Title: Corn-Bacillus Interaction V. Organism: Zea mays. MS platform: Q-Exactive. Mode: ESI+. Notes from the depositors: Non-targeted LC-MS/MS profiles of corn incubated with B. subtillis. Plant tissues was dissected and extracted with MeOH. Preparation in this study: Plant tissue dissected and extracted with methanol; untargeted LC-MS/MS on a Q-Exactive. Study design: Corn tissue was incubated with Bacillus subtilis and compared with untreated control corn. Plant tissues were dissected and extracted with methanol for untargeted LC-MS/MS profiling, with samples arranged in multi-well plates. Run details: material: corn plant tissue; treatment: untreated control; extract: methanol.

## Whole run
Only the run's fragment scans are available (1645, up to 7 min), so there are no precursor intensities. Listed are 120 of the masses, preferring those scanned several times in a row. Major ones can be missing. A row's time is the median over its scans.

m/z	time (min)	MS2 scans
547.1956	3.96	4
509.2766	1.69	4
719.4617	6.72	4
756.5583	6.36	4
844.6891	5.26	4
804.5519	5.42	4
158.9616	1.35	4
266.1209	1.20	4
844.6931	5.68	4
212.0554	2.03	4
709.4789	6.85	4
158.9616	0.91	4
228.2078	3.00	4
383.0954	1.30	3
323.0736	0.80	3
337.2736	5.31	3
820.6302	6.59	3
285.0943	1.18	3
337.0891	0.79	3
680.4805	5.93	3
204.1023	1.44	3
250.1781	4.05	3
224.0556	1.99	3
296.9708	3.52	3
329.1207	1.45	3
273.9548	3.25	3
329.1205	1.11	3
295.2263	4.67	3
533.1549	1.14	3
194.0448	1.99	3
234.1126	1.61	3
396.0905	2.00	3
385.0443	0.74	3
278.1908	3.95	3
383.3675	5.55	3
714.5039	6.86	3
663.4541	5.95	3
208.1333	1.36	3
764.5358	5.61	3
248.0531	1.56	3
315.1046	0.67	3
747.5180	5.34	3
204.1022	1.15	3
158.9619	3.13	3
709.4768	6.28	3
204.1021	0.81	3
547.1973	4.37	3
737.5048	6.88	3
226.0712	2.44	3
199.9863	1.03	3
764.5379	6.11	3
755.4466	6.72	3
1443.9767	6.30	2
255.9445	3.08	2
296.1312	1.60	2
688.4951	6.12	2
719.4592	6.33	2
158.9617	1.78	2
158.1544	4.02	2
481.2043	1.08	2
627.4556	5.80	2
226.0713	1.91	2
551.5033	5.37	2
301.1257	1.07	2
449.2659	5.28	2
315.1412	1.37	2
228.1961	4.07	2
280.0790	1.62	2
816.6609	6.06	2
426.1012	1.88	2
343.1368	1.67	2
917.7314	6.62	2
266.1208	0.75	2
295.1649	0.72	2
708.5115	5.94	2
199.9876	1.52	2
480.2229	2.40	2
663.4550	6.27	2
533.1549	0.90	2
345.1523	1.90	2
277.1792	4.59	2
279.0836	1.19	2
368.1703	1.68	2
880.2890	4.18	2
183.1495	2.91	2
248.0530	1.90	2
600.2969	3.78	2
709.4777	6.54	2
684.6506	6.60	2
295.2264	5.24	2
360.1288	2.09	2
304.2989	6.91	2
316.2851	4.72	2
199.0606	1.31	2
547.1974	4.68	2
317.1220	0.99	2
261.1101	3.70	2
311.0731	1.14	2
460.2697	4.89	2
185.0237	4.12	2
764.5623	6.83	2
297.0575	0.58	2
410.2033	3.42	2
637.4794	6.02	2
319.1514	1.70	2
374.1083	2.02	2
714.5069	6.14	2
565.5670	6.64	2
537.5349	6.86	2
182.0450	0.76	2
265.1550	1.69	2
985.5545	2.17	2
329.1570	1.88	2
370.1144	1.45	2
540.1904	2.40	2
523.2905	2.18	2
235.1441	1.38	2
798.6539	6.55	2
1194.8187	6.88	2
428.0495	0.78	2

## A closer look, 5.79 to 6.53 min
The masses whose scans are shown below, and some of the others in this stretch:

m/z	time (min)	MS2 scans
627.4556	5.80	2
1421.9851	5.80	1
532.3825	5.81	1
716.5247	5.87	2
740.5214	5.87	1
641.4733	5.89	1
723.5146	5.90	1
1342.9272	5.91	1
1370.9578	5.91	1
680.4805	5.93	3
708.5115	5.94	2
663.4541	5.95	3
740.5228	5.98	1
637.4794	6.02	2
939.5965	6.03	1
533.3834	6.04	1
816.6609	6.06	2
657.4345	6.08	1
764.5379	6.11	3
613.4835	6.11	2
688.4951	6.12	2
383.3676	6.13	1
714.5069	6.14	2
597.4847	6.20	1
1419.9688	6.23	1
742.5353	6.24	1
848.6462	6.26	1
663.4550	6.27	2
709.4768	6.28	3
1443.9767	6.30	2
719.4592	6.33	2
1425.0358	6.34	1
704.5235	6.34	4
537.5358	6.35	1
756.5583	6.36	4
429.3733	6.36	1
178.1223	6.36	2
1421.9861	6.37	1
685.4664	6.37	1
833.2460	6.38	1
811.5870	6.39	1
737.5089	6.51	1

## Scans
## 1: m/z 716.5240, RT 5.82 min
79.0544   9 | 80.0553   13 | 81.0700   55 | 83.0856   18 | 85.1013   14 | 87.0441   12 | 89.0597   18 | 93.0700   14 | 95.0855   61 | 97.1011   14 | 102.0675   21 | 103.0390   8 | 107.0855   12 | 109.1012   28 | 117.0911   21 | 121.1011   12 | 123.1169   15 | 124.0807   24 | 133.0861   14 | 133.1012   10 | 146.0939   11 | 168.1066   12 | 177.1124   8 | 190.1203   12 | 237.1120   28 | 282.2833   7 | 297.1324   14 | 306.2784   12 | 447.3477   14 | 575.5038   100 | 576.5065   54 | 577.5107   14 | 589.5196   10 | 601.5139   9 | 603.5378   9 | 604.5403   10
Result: Level 3: PE 34:2 | C39H74NO8P | [M+H]+.
Peak formulas, by exact mass:
- 589.5196 C38H69O4+
- 575.5038 C37H67O4+
- 447.3477 C28H47O4+
- 306.2784 C20H36NO+
- 237.1120 C13H17O4+
- 133.1012 C10H13+
- 123.1169 C9H15+
- 121.1011 C9H13+
- 117.0911 C6H13O2+
- 109.1012 C8H13+
- 107.0855 C8H11+
- 103.0390 C4H7O3+
- 97.1011 C7H13+
- 95.0855 C7H11+
- 93.0700 C7H9+
- 87.0441 C4H7O2+
- 85.1013 C6H13+
- 83.0856 C6H11+
- 81.0700 C6H9+
- 79.0544 C6H7+

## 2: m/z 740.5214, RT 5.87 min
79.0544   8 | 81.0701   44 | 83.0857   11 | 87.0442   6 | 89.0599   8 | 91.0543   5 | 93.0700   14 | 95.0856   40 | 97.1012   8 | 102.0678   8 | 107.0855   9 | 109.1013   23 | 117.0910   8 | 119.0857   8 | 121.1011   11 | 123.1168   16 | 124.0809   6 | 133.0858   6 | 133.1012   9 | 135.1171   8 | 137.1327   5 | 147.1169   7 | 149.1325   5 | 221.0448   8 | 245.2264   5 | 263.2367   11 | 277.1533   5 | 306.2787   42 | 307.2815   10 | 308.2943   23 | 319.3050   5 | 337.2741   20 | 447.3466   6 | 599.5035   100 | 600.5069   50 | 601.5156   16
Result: Composition C41H75NO8P+; not identified further. (p = 1.00). Likely class: Glycerophospholipids.
Peak formulas, by exact mass:
- 599.5035 C39H67O4+
- 447.3466 C28H47O4+
- 337.2741 C21H37O3+
- 308.2943 C20H38NO+
- 306.2787 C20H36NO+
- 263.2367 C18H31O+
- 245.2264 C18H29+
- 221.0448 C11H9O5+
- 149.1325 C11H17+
- 147.1169 C11H15+
- 137.1327 C10H17+
- 135.1171 C10H15+
- 133.1012 C10H13+
- 123.1168 C9H15+
- 121.1011 C9H13+
- 119.0857 C9H11+
- 117.0910 C6H13O2+
- 109.1013 C8H13+
- 107.0855 C8H11+
- 97.1012 C7H13+
- 95.0856 C7H11+
- 93.0700 C7H9+
- 91.0543 C7H7+
- 87.0442 C4H7O2+
- 83.0857 C6H11+
- 81.0701 C6H9+
- 79.0544 C6H7+

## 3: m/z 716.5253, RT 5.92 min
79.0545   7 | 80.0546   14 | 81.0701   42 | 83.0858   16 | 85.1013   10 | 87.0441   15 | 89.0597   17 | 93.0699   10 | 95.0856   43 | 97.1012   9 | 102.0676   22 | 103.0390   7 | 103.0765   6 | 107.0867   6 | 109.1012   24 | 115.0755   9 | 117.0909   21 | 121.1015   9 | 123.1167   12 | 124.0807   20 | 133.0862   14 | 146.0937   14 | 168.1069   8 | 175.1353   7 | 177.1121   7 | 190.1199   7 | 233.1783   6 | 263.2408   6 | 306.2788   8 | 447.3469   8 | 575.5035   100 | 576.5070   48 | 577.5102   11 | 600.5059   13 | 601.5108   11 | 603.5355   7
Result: PE 34:2, C39H74NO8P, [M+H]+; phosphatidylethanolamine by its class-specific fragments.
Peak formulas, by exact mass:
- 575.5035 C37H67O4+
- 447.3469 C28H47O4+
- 306.2788 C20H36NO+
- 123.1167 C9H15+
- 121.1015 C9H13+
- 117.0909 C6H13O2+
- 115.0755 C6H11O2+
- 109.1012 C8H13+
- 103.0390 C4H7O3+
- 97.1012 C7H13+
- 95.0856 C7H11+
- 93.0699 C7H9+
- 87.0441 C4H7O2+
- 85.1013 C6H13+
- 83.0858 C6H11+
- 81.0701 C6H9+
- 79.0545 C6H7+

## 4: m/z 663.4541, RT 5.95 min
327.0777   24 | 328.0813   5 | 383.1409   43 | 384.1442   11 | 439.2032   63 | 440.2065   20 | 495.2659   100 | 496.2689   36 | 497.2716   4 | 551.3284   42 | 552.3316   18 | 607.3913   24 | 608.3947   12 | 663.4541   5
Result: Putatively Tris(2,4-di-tert-butylphenyl)phosphate (C42H63O4P, [M+H]+): CC(C)(C)c1ccc(OP(=O)(Oc2ccc(C(C)(C)C)cc2C(C)(C)C)Oc2ccc(C(C)(C)C)cc2C(C)(C)C)c(C(C)(C)C)c1.
Peak formulas, by exact mass:
- 663.4541 C42H64O4P+ (precursor)
- 607.3913 C38H56O4P+ (C4H8 lost)
- 551.3284 C34H48O4P+
- 495.2659 C30H40O4P+
- 439.2032 C26H32O4P+
- 383.1409 C22H24O4P+
- 327.0777 C18H16O4P+

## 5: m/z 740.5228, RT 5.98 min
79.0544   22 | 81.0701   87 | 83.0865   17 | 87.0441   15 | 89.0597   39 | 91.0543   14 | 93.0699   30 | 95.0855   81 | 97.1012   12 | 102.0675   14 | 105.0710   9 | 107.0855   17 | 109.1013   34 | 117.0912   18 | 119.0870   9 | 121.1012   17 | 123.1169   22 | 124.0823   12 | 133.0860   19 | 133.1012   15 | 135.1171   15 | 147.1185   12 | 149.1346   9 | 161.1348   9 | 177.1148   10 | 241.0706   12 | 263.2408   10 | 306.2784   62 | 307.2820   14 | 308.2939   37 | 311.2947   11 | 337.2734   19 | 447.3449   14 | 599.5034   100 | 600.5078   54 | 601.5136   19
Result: Composition C41H75NO8P+; not identified further. (p = 1.00).
Peak formulas, by exact mass:
- 599.5034 C39H67O4+
- 447.3449 C28H47O4+
- 337.2734 C21H37O3+
- 311.2947 C20H39O2+
- 308.2939 C20H38NO+
- 306.2784 C20H36NO+
- 135.1171 C10H15+
- 133.1012 C10H13+
- 123.1169 C9H15+
- 121.1012 C9H13+
- 117.0912 C6H13O2+
- 109.1013 C8H13+
- 107.0855 C8H11+
- 97.1012 C7H13+
- 95.0855 C7H11+
- 93.0699 C7H9+
- 91.0543 C7H7+
- 87.0441 C4H7O2+
- 83.0865 C6H11+
- 81.0701 C6H9+
- 79.0544 C6H7+

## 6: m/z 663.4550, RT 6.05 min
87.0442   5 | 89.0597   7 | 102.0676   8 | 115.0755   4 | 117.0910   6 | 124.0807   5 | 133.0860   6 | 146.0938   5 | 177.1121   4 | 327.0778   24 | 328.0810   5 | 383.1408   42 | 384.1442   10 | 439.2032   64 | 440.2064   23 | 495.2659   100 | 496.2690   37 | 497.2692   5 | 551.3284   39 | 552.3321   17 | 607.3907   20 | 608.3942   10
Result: C42H63O4P, [M+H]+: Tris(2,4-di-tert-butylphenyl)phosphate or an isomer (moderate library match). CC(C)(C)c1ccc(OP(=O)(Oc2ccc(C(C)(C)C)cc2C(C)(C)C)Oc2ccc(C(C)(C)C)cc2C(C)(C)C)c(C(C)(C)C)c1.
Peak formulas, by exact mass:
- 607.3907 C38H56O4P+ (C4H8 lost)
- 551.3284 C34H48O4P+
- 495.2659 C30H40O4P+
- 439.2032 C26H32O4P+
- 383.1408 C22H24O4P+
- 327.0778 C18H16O4P+

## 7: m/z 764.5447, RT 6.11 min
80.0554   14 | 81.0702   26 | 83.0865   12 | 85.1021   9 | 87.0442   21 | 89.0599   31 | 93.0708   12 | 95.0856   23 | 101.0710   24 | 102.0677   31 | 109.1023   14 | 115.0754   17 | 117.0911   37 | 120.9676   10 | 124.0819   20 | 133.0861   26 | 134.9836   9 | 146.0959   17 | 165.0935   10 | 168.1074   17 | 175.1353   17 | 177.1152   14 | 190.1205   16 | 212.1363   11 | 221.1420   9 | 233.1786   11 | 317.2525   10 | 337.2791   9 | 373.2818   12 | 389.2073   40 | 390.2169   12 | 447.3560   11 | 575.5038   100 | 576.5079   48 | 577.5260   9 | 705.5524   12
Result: PG 34:2, C40H75O10P, [M+NH4]+; phosphatidylglycerol (or its isomer BMP) by its class-specific fragments. Sum composition; the individual chains are not resolved.
Peak formulas, by exact mass:
- 575.5038 C37H67O4+
- 389.2073 C19H34O6P+
- 233.1786 C15H23NO+•
- 177.1152 C11H15NO+•
- 175.1353 C12H17N+•
- 146.0959 C10H12N+
- 134.9836 C3H4O4P+
- 117.0911 C6H13O2+
- 115.0754 C6H11O2+
- 95.0856 C7H11+
- 93.0708 C7H9+
- 87.0442 C4H7O2+
- 85.1021 C6H13+
- 83.0865 C6H11+
- 81.0702 C6H9+

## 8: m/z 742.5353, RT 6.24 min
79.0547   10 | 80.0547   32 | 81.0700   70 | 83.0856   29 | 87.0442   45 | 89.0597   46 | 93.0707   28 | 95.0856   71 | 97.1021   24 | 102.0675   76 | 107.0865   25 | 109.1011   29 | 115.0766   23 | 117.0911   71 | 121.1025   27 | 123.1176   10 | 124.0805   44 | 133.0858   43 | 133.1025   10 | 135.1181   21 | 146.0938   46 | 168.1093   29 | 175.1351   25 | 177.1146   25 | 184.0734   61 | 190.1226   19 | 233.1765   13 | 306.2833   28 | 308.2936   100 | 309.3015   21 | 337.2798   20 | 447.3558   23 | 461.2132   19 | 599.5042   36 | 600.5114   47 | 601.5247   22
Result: The ion is best explained as C41H77NO8P+.
Peak formulas, by exact mass:
- 600.5114 C35H71NO4P+
- 599.5042 C39H67O4+
- 308.2936 C20H38NO+
- 233.1765 C15H23NO+•
- 190.1226 C12H16NO+
- 184.0734 C5H15NO4P+
- 175.1351 C12H17N+•
- 123.1176 C9H15+
- 117.0911 C6H13O2+
- 109.1011 C8H13+
- 107.0865 C8H11+
- 97.1021 C7H13+
- 95.0856 C7H11+
- 93.0707 C7H9+
- 87.0442 C4H7O2+
- 83.0856 C6H11+
- 81.0700 C6H9+
- 79.0547 C6H7+

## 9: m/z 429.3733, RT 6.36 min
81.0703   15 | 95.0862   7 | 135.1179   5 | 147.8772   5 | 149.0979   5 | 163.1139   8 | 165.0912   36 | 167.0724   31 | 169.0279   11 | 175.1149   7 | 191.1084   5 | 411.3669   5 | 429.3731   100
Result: Composition C29H49O2+; not identified further.

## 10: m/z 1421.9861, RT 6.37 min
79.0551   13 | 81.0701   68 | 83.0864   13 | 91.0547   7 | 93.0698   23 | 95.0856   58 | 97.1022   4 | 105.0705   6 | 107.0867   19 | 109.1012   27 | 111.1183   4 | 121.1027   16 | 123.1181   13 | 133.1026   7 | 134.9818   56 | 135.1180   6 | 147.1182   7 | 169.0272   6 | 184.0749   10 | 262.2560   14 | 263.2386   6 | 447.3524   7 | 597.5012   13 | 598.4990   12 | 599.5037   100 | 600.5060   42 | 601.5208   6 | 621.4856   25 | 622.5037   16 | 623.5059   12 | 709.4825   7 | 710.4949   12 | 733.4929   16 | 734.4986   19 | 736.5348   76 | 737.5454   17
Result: Tentative composition C80H143O16P2+. This ion alone may not settle the call. Some main peaks are unassigned, so the spectrum may be mixed.

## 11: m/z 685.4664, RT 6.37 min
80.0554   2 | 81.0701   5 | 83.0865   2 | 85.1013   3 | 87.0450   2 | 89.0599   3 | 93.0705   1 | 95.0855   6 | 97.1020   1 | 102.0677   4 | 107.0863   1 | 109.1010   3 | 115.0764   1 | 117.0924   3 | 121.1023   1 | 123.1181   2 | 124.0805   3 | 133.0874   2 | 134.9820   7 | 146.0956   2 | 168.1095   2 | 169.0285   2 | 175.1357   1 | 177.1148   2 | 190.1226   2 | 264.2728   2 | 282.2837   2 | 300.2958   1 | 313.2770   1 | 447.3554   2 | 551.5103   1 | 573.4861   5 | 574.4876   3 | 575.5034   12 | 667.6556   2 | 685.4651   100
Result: Tentative composition C41H65O8+. This ion alone may not settle the call.

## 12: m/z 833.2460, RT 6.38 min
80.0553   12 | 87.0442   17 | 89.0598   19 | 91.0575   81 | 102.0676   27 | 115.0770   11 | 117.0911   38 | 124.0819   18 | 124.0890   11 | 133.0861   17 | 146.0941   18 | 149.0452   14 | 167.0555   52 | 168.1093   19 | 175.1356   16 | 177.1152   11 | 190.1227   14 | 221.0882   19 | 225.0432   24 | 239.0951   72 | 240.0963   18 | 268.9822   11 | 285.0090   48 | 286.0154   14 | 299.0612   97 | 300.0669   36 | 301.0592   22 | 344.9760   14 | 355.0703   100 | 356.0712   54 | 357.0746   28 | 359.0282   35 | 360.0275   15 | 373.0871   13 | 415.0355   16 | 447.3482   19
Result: Likely siloxane background ion. (p = 0.95)

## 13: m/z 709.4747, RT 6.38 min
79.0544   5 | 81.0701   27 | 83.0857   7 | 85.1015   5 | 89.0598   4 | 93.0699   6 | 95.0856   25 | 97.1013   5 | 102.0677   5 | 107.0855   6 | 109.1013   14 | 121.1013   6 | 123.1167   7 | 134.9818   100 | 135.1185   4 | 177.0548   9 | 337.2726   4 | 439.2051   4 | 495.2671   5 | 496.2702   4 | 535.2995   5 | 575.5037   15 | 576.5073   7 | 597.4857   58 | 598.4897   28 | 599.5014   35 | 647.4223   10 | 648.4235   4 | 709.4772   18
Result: C38H71NaO8P+; most likely C38H71O8P as [M+Na]+. No structure assigned. (p = 0.97).
Peak formulas, by exact mass:
- 709.4772 C38H71NaO8P+ (precursor)
- 599.5014 C37H68NaO4+
- 177.0548 C10H9O3+
- 134.9818 CH5NaO4P+
- 123.1167 C9H15+
- 121.1013 C9H13+
- 109.1013 C8H13+
- 107.0855 C8H11+
- 97.1013 C7H13+
- 95.0856 C7H11+
- 93.0699 C7H9+
- 85.1015 C6H13+
- 83.0857 C6H11+
- 81.0701 C6H9+
- 79.0544 C6H7+
Candidates for C38H71O8P [M+Na]+, with the chance of each:
- CCCCCC=CCC=CCCCCCCCC(=O)OC(COC(=O)CCCCCCCCCCCCCCC)COP(=O)(O)OC: 0.21
- CCCC=CCC=CCCCCCCCC(=O)OC(COC(=O)CCCCCCCCCCCCCCCCC)COP(=O)(O)OC: 0.04
- CCCCCC=CCC=CCCCCCCCCCC(=O)OC(COC(=O)CCCCCCCCCCCCC)COP(=O)(O)OC: 0.03
- CCCCCCC=CCC=CCCCCCCCC(=O)OC(COC(=O)CCCCCCCCCCCCCC)COP(=O)(O)OC: 0.03
- not listed: 0.69

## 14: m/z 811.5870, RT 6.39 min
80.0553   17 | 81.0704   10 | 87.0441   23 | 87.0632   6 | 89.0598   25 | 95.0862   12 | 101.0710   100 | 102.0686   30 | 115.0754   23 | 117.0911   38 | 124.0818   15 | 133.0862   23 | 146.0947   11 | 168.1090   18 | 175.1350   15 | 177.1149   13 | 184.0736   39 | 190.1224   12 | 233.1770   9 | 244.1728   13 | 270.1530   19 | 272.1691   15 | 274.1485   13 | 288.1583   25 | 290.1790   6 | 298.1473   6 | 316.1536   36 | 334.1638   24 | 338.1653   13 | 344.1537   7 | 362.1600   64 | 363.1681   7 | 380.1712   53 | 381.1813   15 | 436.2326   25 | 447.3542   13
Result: By mass alone: 133.0862 C6H13O3+, 101.0710 C4H9N2O+, 95.0862 C7H11+, 89.0598 C4H9O2+, 87.0441 C4H7O2+, 81.0704 C6H9+. Often a marker: 133.0862 (polyethylene glycol unit), 89.0598 (polyethylene glycol unit); isomers are possible. No confident formula. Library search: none.

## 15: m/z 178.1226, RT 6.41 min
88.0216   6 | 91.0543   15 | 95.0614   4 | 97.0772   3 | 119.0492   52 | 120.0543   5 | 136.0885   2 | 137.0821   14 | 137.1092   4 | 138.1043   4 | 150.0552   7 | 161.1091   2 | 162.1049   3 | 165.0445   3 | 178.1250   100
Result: Precursor loses C3H9N to 119.0492. By mass alone: 91.0543 C7H7+. Often a marker: 91.0543 (benzyl or tropylium); isomers are possible. Ranked ion formulas (unconfirmed): C11H16NO+ 0.38. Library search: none.

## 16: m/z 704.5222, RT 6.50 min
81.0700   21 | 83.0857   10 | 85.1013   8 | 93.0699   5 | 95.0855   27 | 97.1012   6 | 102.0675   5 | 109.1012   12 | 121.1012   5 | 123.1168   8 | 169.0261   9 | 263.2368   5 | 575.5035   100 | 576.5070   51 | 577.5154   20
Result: C38H75NO8P+; most likely C38H71O8P as [M+NH4]+. No structure assigned. (p = 0.96). Likely class: Glycerophospholipids.
Peak formulas, by exact mass:
- 575.5035 C37H67O4+
- 263.2368 C18H31O+
- 169.0261 C4H10O5P+
- 123.1168 C9H15+
- 121.1012 C9H13+
- 109.1012 C8H13+
- 97.1012 C7H13+
- 95.0855 C7H11+
- 93.0699 C7H9+
- 85.1013 C6H13+
- 83.0857 C6H11+
- 81.0700 C6H9+

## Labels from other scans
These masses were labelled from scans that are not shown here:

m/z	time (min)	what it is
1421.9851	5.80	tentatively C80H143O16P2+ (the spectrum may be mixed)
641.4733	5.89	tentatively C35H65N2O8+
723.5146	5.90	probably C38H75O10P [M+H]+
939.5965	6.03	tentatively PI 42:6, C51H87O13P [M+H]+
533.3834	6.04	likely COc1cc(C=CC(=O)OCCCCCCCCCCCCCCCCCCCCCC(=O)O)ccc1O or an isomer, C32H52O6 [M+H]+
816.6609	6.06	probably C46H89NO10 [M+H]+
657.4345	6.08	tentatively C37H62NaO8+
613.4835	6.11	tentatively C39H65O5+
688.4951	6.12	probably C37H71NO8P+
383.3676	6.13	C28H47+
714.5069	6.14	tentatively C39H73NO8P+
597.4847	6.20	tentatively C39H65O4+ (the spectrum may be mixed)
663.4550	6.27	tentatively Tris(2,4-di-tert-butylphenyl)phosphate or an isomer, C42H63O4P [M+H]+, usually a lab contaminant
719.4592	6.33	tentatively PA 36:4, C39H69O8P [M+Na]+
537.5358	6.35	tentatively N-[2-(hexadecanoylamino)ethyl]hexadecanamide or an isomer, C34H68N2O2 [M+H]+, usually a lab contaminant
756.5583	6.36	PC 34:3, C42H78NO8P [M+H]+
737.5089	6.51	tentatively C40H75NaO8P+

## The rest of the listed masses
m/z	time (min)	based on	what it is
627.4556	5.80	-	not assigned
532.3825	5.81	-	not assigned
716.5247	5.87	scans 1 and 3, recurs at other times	PE 34:2, C39H74NO8P [M+H]+ (perhaps background, or a peak's tail)
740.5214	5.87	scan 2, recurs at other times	C41H75NO8P+ (perhaps background, or a peak's tail)
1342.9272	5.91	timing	probably [2M+NH4]+ of the molecule that gives 663.4541 (putatively Tris(2,4-di-tert-butylphenyl)phosphate), usually a lab contaminant
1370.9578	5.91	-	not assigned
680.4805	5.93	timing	probably [M+NH4]+ of the molecule that gives 663.4541 (putatively Tris(2,4-di-tert-butylphenyl)phosphate), usually a lab contaminant
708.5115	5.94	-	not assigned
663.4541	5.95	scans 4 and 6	putatively Tris(2,4-di-tert-butylphenyl)phosphate, C42H63O4P [M+H]+, usually a lab contaminant
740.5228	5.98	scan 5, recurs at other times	C41H75NO8P+ (perhaps background, or a peak's tail)
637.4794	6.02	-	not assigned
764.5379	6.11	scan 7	PG 34:2 or its isomer BMP, C40H75O10P [M+NH4]+
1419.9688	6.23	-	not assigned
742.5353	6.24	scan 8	C41H77NO8P+
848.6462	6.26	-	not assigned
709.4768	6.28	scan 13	probably C38H71O8P [M+Na]+
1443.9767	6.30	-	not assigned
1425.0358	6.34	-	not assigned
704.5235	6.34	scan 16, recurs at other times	probably C38H71O8P [M+NH4]+ (perhaps background, or a peak's tail)
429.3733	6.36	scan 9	probably C29H49O2+
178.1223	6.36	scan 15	not assigned
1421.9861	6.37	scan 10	tentatively C80H143O16P2+ (the spectrum may be mixed)
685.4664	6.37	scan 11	tentatively C41H65O8+
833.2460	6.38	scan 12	probably a siloxane background ion
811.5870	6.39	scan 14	not assigned

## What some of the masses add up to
- At 5.95 min, 3 masses probably come from one molecule, putatively Tris(2,4-di-tert-butylphenyl)phosphate (C42H63O4P), usually a lab contaminant: 663.4541 [M+H]+, 680.4805 [M+NH4]+ and 1342.9272 [2M+NH4]+.